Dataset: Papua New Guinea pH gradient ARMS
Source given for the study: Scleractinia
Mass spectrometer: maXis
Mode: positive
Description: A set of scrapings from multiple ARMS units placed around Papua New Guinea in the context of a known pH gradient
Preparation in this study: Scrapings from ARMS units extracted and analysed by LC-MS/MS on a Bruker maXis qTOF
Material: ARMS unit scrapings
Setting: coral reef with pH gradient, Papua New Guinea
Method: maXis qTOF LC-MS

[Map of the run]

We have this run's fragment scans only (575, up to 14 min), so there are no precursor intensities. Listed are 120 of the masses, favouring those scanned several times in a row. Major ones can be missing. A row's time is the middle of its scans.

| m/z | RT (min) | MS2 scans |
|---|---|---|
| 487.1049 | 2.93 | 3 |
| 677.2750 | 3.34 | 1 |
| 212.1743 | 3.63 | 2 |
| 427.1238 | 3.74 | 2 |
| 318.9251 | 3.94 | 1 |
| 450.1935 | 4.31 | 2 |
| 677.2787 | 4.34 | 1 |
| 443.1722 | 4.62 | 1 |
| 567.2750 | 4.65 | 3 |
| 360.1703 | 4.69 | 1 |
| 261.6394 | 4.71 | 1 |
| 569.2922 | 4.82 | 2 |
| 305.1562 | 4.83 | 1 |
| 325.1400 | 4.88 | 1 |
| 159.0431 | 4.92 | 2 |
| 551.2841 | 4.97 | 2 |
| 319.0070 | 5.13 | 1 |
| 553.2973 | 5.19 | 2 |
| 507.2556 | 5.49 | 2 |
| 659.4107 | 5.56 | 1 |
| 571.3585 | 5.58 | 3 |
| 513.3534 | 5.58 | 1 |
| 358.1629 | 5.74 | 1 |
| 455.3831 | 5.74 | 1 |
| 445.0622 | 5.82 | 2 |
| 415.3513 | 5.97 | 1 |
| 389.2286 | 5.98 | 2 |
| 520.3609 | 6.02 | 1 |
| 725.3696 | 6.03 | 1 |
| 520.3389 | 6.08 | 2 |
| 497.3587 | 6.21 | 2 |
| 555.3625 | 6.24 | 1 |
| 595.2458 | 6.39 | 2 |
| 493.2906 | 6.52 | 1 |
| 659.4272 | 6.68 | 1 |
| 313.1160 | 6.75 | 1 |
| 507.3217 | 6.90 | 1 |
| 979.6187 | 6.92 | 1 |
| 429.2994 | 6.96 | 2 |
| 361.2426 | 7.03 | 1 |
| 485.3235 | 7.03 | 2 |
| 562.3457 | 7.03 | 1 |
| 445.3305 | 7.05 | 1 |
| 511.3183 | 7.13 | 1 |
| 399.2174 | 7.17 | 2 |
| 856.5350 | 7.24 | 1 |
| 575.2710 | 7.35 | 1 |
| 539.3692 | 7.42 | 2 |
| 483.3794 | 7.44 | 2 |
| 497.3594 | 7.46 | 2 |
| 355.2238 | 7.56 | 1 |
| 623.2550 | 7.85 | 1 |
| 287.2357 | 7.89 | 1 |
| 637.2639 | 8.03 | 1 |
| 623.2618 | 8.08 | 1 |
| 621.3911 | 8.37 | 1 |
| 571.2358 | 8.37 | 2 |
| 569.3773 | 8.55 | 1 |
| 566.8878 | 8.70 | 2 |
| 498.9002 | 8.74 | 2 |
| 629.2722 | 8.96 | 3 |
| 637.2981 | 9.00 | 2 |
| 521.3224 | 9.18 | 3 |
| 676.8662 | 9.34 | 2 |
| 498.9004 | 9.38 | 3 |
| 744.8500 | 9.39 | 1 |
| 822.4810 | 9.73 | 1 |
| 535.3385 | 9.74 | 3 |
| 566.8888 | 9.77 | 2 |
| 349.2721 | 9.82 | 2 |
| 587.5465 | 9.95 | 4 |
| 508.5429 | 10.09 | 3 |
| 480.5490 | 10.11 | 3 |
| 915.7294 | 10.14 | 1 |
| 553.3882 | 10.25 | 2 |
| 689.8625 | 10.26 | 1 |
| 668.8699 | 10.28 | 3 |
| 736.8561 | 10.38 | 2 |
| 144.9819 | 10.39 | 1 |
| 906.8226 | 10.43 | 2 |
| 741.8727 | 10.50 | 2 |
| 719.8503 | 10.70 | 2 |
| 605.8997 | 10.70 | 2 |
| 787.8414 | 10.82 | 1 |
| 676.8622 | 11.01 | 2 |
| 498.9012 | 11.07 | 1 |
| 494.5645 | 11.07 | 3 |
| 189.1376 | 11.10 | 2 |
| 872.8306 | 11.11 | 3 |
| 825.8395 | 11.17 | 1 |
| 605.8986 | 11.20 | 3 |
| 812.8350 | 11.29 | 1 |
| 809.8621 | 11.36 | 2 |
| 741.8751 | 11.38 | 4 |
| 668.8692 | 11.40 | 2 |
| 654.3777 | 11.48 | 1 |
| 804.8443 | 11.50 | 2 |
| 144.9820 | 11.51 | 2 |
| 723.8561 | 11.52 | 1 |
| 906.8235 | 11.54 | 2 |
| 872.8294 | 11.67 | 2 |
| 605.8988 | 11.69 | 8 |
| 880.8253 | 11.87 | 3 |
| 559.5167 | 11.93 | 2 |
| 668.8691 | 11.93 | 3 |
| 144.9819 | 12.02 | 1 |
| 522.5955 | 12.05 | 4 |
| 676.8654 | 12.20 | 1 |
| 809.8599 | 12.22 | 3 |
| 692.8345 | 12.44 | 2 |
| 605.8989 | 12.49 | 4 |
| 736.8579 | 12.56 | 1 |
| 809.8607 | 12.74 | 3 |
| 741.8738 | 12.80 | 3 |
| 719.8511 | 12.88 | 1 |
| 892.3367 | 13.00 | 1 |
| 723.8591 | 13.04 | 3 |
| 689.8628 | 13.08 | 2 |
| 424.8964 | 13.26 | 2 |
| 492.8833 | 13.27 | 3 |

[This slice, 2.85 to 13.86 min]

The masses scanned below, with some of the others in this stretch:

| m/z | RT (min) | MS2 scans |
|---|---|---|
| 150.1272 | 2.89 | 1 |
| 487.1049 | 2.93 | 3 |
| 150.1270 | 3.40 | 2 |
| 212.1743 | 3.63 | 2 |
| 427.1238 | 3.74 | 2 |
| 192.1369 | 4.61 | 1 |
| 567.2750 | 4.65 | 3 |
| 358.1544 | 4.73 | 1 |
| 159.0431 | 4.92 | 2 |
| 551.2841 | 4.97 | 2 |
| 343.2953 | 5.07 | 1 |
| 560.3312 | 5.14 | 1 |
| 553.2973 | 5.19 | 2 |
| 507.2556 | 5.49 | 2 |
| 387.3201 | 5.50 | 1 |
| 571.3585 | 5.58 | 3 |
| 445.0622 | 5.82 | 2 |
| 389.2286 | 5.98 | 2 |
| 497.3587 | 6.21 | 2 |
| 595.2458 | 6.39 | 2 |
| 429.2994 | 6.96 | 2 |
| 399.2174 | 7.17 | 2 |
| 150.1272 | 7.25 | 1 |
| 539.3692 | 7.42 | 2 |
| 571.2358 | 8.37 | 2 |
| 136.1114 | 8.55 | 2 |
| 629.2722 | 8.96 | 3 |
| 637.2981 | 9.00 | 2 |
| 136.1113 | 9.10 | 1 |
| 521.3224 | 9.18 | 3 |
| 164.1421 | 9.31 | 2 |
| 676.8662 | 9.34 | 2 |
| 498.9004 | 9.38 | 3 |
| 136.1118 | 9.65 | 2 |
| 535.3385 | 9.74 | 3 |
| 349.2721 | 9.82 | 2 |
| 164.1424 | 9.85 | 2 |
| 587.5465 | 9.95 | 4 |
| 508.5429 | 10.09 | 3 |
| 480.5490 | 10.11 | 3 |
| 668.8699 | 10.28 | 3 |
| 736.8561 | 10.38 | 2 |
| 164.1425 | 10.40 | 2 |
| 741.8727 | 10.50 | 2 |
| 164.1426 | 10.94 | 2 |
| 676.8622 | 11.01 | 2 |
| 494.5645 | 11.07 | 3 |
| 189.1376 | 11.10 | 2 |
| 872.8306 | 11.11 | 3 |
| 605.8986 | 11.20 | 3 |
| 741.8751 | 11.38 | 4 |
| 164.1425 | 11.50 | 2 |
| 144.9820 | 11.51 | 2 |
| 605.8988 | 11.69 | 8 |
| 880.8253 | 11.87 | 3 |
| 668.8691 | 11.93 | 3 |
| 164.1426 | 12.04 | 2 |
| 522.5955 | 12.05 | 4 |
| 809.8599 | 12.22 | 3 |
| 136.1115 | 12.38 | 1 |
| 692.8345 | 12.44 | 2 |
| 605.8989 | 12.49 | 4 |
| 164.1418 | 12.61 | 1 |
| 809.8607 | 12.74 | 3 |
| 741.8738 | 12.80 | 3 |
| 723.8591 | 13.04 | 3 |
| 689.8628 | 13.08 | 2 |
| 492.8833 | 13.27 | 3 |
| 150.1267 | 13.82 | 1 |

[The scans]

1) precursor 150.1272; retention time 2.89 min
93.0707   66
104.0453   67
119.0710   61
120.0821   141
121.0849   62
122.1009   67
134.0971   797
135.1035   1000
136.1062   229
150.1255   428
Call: Tentative composition C10H16N+. A better scan would help confirm this. Confidence 0.78.
Peaks:
  93.0707: C7H9+
  120.0821: C8H10N+
  134.0971: C9H12N+
  150.1255: precursor

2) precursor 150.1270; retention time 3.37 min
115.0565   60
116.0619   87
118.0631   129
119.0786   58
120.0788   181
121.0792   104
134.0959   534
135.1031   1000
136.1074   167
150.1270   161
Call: The ion is C10H16N+. A better scan would help confirm this. Confidence 0.90.
Peaks:
  120.0788: C8H10N+
  134.0959: C9H12N+
  150.1270: precursor

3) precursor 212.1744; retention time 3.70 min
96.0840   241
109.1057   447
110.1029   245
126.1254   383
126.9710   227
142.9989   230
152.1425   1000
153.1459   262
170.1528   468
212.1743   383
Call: Tentative composition C11H22N3O+. A better scan would help confirm this. Much of the strong signal is not assigned to this ion.

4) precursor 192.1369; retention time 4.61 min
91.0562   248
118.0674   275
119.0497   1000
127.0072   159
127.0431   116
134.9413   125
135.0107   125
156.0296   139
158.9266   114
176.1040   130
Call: The ion is C12H18NO+. Much of the strong signal is not assigned to this ion.

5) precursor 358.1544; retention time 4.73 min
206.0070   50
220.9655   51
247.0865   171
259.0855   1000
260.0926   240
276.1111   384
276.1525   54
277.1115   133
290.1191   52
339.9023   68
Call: Tentative composition C22H20N3O2+. Confidence 0.58.
Candidates, with the chance of each:
  Cystodytin A, CC(C)=CC(=O)NCCC1=CC(=O)c2nccc3c2c1nc1ccccc13 as [M+H]+: 23%
  CCC=CC(=O)NCCC1=CC(=O)c2nccc3c2c1nc1ccccc13 as [M+H]+: 20%
  CC=C(C)C(=O)NCCC1=CC(=O)c2nccc3c2c1nc1ccccc13 as [M+H]+: 9%
  CC(C)(O)CC(=O)NCCC1=CC(=O)c2nccc3c2c1nc1ccccc13 as [M+H-H2O]+: 3%
  none of these: 45%
Peaks:
  247.0865: C16H11N2O+
  259.0855: C17H11N2O+
  276.1111: C17H14N3O+
  290.1191: C19H16NO2+

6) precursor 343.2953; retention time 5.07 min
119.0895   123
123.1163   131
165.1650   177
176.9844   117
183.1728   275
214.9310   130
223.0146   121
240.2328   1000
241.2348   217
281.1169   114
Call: Tentative composition C19H39N2O3+. Confidence 0.84.
Peaks:
  123.1163: C9H15+
  165.1650: C12H21+
  183.1728: C12H23O+
  240.2328: C15H30NO+

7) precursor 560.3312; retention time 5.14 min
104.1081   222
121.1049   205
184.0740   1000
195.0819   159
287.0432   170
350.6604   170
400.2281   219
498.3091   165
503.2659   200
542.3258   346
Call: Tentative composition C28H51NO8P+. A better scan would help confirm this.

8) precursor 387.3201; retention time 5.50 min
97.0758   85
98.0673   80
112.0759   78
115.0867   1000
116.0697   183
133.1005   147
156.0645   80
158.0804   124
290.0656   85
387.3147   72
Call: Tentative composition C21H43N2O4+. Confidence 0.58.
Candidates for C21H42N2O4 [M+H]+, with the chance of each:
  CCCCCCCCCCCCCC(O)CC(=O)NCCCC(N)C(=O)O (in silico): 15%
  none of these: 85%
Peaks:
  97.0758: C5H9N2+
  112.0759: C6H10NO+
  115.0867: C5H11N2O+
  116.0697: C5H10NO2+
  133.1005: C10H13+
  156.0645: C7H10NO3+
  158.0804: C7H12NO3+

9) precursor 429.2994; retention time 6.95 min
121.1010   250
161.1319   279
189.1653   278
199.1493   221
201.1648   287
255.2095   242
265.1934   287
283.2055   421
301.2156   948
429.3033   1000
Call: The ion is C27H41O4+. Confidence 0.99.
Peaks:
  121.1010: C9H13+
  161.1319: C12H17+
  189.1653: C14H21+
  199.1493: C15H19+
  201.1648: C15H21+
  255.2095: C19H27+
  265.1934: C20H25+
  283.2055: C20H27O+
  301.2156: C20H29O2+
  429.3033: precursor

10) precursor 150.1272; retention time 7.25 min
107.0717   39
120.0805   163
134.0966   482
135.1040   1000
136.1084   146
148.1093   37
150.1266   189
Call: The ion is C10H16N+. Confidence 1.00.
Peaks:
  120.0805: C8H10N+
  134.0966: C9H12N+
  150.1266: precursor

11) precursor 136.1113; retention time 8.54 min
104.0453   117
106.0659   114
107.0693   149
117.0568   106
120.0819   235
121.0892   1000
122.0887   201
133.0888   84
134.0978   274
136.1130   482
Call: The ion is C9H14N+. Confidence 0.92.
Peaks:
  106.0659: C7H8N+
  120.0819: C8H10N+
  136.1130: precursor

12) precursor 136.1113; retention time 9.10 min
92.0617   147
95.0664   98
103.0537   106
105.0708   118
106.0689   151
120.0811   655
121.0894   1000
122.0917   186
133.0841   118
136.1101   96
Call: The ion is C9H14N+. Confidence 0.92.
Peaks:
  105.0708: C8H9+
  120.0811: C8H10N+
  136.1101: precursor

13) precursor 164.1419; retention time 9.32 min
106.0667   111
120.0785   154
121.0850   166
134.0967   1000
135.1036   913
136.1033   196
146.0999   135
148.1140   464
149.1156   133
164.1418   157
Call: C11H18N+; most likely C11H17N as [M+H]+. No structure assigned. Confidence 0.91.
Peaks:
  106.0667: C7H8N+
  134.0967: C9H12N+
  164.1418: precursor

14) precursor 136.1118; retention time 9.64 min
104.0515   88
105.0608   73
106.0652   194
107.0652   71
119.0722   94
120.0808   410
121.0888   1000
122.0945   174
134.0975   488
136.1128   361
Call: The ion is C9H14N+. Confidence 1.00.
Peaks:
  106.0652: C7H8N+
  120.0808: C8H10N+
  136.1128: precursor

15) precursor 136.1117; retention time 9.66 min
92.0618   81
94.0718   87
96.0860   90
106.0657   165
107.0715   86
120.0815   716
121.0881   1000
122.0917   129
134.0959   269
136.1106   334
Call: The ion is C9H14N+. Confidence 1.00.
Peaks:
  106.0657: C7H8N+
  120.0815: C8H10N+
  136.1106: precursor

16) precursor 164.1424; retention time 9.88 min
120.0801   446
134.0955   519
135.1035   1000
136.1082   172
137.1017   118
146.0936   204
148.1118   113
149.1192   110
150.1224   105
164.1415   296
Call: C11H18N+; most likely C11H17N as [M+H]+. No structure assigned. Confidence 0.95.
Peaks:
  120.0801: C8H10N+
  134.0955: C9H12N+
  148.1118: C10H14N+
  164.1415: precursor

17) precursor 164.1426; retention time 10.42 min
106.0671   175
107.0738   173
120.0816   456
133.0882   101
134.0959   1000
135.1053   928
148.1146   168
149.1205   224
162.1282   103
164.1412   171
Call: C11H18N+; most likely C11H17N as [M+H]+. No structure assigned. Confidence 0.98.
Peaks:
  120.0816: C8H10N+
  134.0959: C9H12N+
  164.1412: precursor

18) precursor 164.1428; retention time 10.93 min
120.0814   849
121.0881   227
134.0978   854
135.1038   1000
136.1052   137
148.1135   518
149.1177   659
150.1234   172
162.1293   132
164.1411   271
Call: C11H18N+; most likely C11H17N as [M+H]+. No structure assigned. Confidence 0.97. Likely class: Pyridines and derivatives.
Peaks:
  120.0814: C8H10N+
  134.0978: C9H12N+
  148.1135: C10H14N+
  164.1411: precursor

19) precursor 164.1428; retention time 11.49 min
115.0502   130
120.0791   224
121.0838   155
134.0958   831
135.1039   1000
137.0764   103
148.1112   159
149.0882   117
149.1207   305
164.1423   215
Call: C11H18N+; most likely C11H17N as [M+H]+. No structure assigned. Confidence 0.96.
Peaks:
  120.0791: C8H10N+
  134.0958: C9H12N+
  148.1112: C10H14N+
  164.1423: precursor

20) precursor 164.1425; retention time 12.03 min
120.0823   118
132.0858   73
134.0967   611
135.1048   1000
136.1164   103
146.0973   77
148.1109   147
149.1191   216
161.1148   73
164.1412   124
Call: C11H18N+; most likely C11H17N as [M+H]+. No structure assigned. Confidence 0.96.
Peaks:
  120.0823: C8H10N+
  134.0967: C9H12N+
  148.1109: C10H14N+
  164.1412: precursor

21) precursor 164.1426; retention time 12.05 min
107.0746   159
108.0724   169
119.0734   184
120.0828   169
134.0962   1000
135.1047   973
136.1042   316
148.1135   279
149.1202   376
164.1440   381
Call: C11H18N+; most likely C11H17N as [M+H]+. No structure assigned. Confidence 0.96.
Peaks:
  134.0962: C9H12N+
  148.1135: C10H14N+
  164.1440: precursor

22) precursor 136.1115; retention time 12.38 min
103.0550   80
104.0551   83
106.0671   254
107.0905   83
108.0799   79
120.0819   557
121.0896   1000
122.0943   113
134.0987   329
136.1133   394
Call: The ion is C9H14N+. Confidence 1.00.
Peaks:
  108.0799: C7H10N+
  120.0819: C8H10N+
  136.1133: precursor

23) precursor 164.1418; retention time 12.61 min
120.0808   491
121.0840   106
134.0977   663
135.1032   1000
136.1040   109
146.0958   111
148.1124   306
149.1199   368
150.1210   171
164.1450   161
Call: C11H18N+; most likely C11H17N as [M+H]+. No structure assigned. Confidence 0.96.
Peaks:
  120.0808: C8H10N+
  134.0977: C9H12N+
  148.1124: C10H14N+

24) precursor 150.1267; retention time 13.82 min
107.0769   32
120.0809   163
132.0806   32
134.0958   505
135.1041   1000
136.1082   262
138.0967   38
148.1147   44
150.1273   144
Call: The ion is C10H16N+. Confidence 1.00.
Peaks:
  120.0809: C8H10N+
  134.0958: C9H12N+
  150.1273: precursor

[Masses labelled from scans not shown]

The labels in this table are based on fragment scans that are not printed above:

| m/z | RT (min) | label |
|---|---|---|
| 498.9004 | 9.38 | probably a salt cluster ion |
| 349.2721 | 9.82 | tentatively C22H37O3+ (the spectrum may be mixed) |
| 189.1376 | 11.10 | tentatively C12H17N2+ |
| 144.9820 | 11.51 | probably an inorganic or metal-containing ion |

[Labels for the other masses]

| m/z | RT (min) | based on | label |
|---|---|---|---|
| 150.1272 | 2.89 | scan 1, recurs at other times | tentatively C10H16N+ (perhaps background, or a peak's tail) |
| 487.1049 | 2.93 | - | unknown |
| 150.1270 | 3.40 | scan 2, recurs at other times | probably C10H16N+ (perhaps background, or a peak's tail) |
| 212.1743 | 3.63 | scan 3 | tentatively C11H22N3O+ (the spectrum may be mixed) |
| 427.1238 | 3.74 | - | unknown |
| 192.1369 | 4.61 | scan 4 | probably C12H18NO+ (the spectrum may be mixed) |
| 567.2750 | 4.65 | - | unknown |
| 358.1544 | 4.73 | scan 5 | tentatively C22H20N3O2+ |
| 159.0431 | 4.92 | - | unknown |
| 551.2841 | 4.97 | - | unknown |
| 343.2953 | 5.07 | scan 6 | tentatively C19H39N2O3+ |
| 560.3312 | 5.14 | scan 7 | tentatively C28H51NO8P+ |
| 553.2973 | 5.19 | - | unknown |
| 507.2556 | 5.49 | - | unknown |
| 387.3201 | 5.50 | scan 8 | tentatively C21H43N2O4+ |
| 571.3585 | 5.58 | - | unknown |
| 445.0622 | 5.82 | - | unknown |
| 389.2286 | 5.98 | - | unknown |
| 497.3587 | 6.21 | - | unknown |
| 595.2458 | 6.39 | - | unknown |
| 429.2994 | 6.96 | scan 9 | C27H41O4+ |
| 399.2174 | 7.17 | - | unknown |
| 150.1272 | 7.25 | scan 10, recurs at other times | C10H16N+ (perhaps background, or a peak's tail) |
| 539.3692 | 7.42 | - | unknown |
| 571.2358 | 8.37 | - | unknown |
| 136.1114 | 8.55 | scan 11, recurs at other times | C9H14N+ (perhaps background, or a peak's tail) |
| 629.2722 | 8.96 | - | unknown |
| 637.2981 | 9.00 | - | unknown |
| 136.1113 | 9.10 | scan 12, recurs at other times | C9H14N+ (perhaps background, or a peak's tail) |
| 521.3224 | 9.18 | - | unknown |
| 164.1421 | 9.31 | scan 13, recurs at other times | probably C11H17N [M+H]+ (perhaps background, or a peak's tail) |
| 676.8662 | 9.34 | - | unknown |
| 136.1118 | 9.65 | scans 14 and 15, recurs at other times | C9H14N+ (perhaps background, or a peak's tail) |
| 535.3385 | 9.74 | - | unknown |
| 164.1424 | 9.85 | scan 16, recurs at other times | probably C11H17N [M+H]+ (perhaps background, or a peak's tail) |
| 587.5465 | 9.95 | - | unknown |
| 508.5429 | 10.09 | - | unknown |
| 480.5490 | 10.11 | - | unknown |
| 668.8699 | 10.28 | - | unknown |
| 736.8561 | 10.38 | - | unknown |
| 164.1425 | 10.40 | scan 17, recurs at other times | probably C11H17N [M+H]+ (perhaps background, or a peak's tail) |
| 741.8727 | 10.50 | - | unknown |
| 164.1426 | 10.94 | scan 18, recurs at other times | probably C11H17N [M+H]+ (perhaps background, or a peak's tail) |
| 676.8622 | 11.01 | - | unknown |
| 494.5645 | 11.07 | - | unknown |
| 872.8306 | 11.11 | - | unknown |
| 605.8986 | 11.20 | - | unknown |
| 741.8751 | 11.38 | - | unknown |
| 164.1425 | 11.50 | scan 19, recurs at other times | probably C11H17N [M+H]+ (perhaps background, or a peak's tail) |
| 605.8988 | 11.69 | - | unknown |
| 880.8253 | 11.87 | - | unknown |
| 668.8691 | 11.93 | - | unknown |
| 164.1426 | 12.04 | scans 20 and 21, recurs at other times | probably C11H17N [M+H]+ (perhaps background, or a peak's tail) |
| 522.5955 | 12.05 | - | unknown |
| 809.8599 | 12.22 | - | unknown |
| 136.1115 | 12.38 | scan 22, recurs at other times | C9H14N+ (perhaps background, or a peak's tail) |
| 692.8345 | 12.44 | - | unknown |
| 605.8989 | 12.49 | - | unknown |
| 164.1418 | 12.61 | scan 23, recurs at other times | probably C11H17N [M+H]+ (perhaps background, or a peak's tail) |
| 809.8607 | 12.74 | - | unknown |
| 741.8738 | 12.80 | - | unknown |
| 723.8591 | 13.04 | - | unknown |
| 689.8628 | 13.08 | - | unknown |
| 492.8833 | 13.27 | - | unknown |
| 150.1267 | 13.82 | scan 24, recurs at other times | C10H16N+ (perhaps background, or a peak's tail) |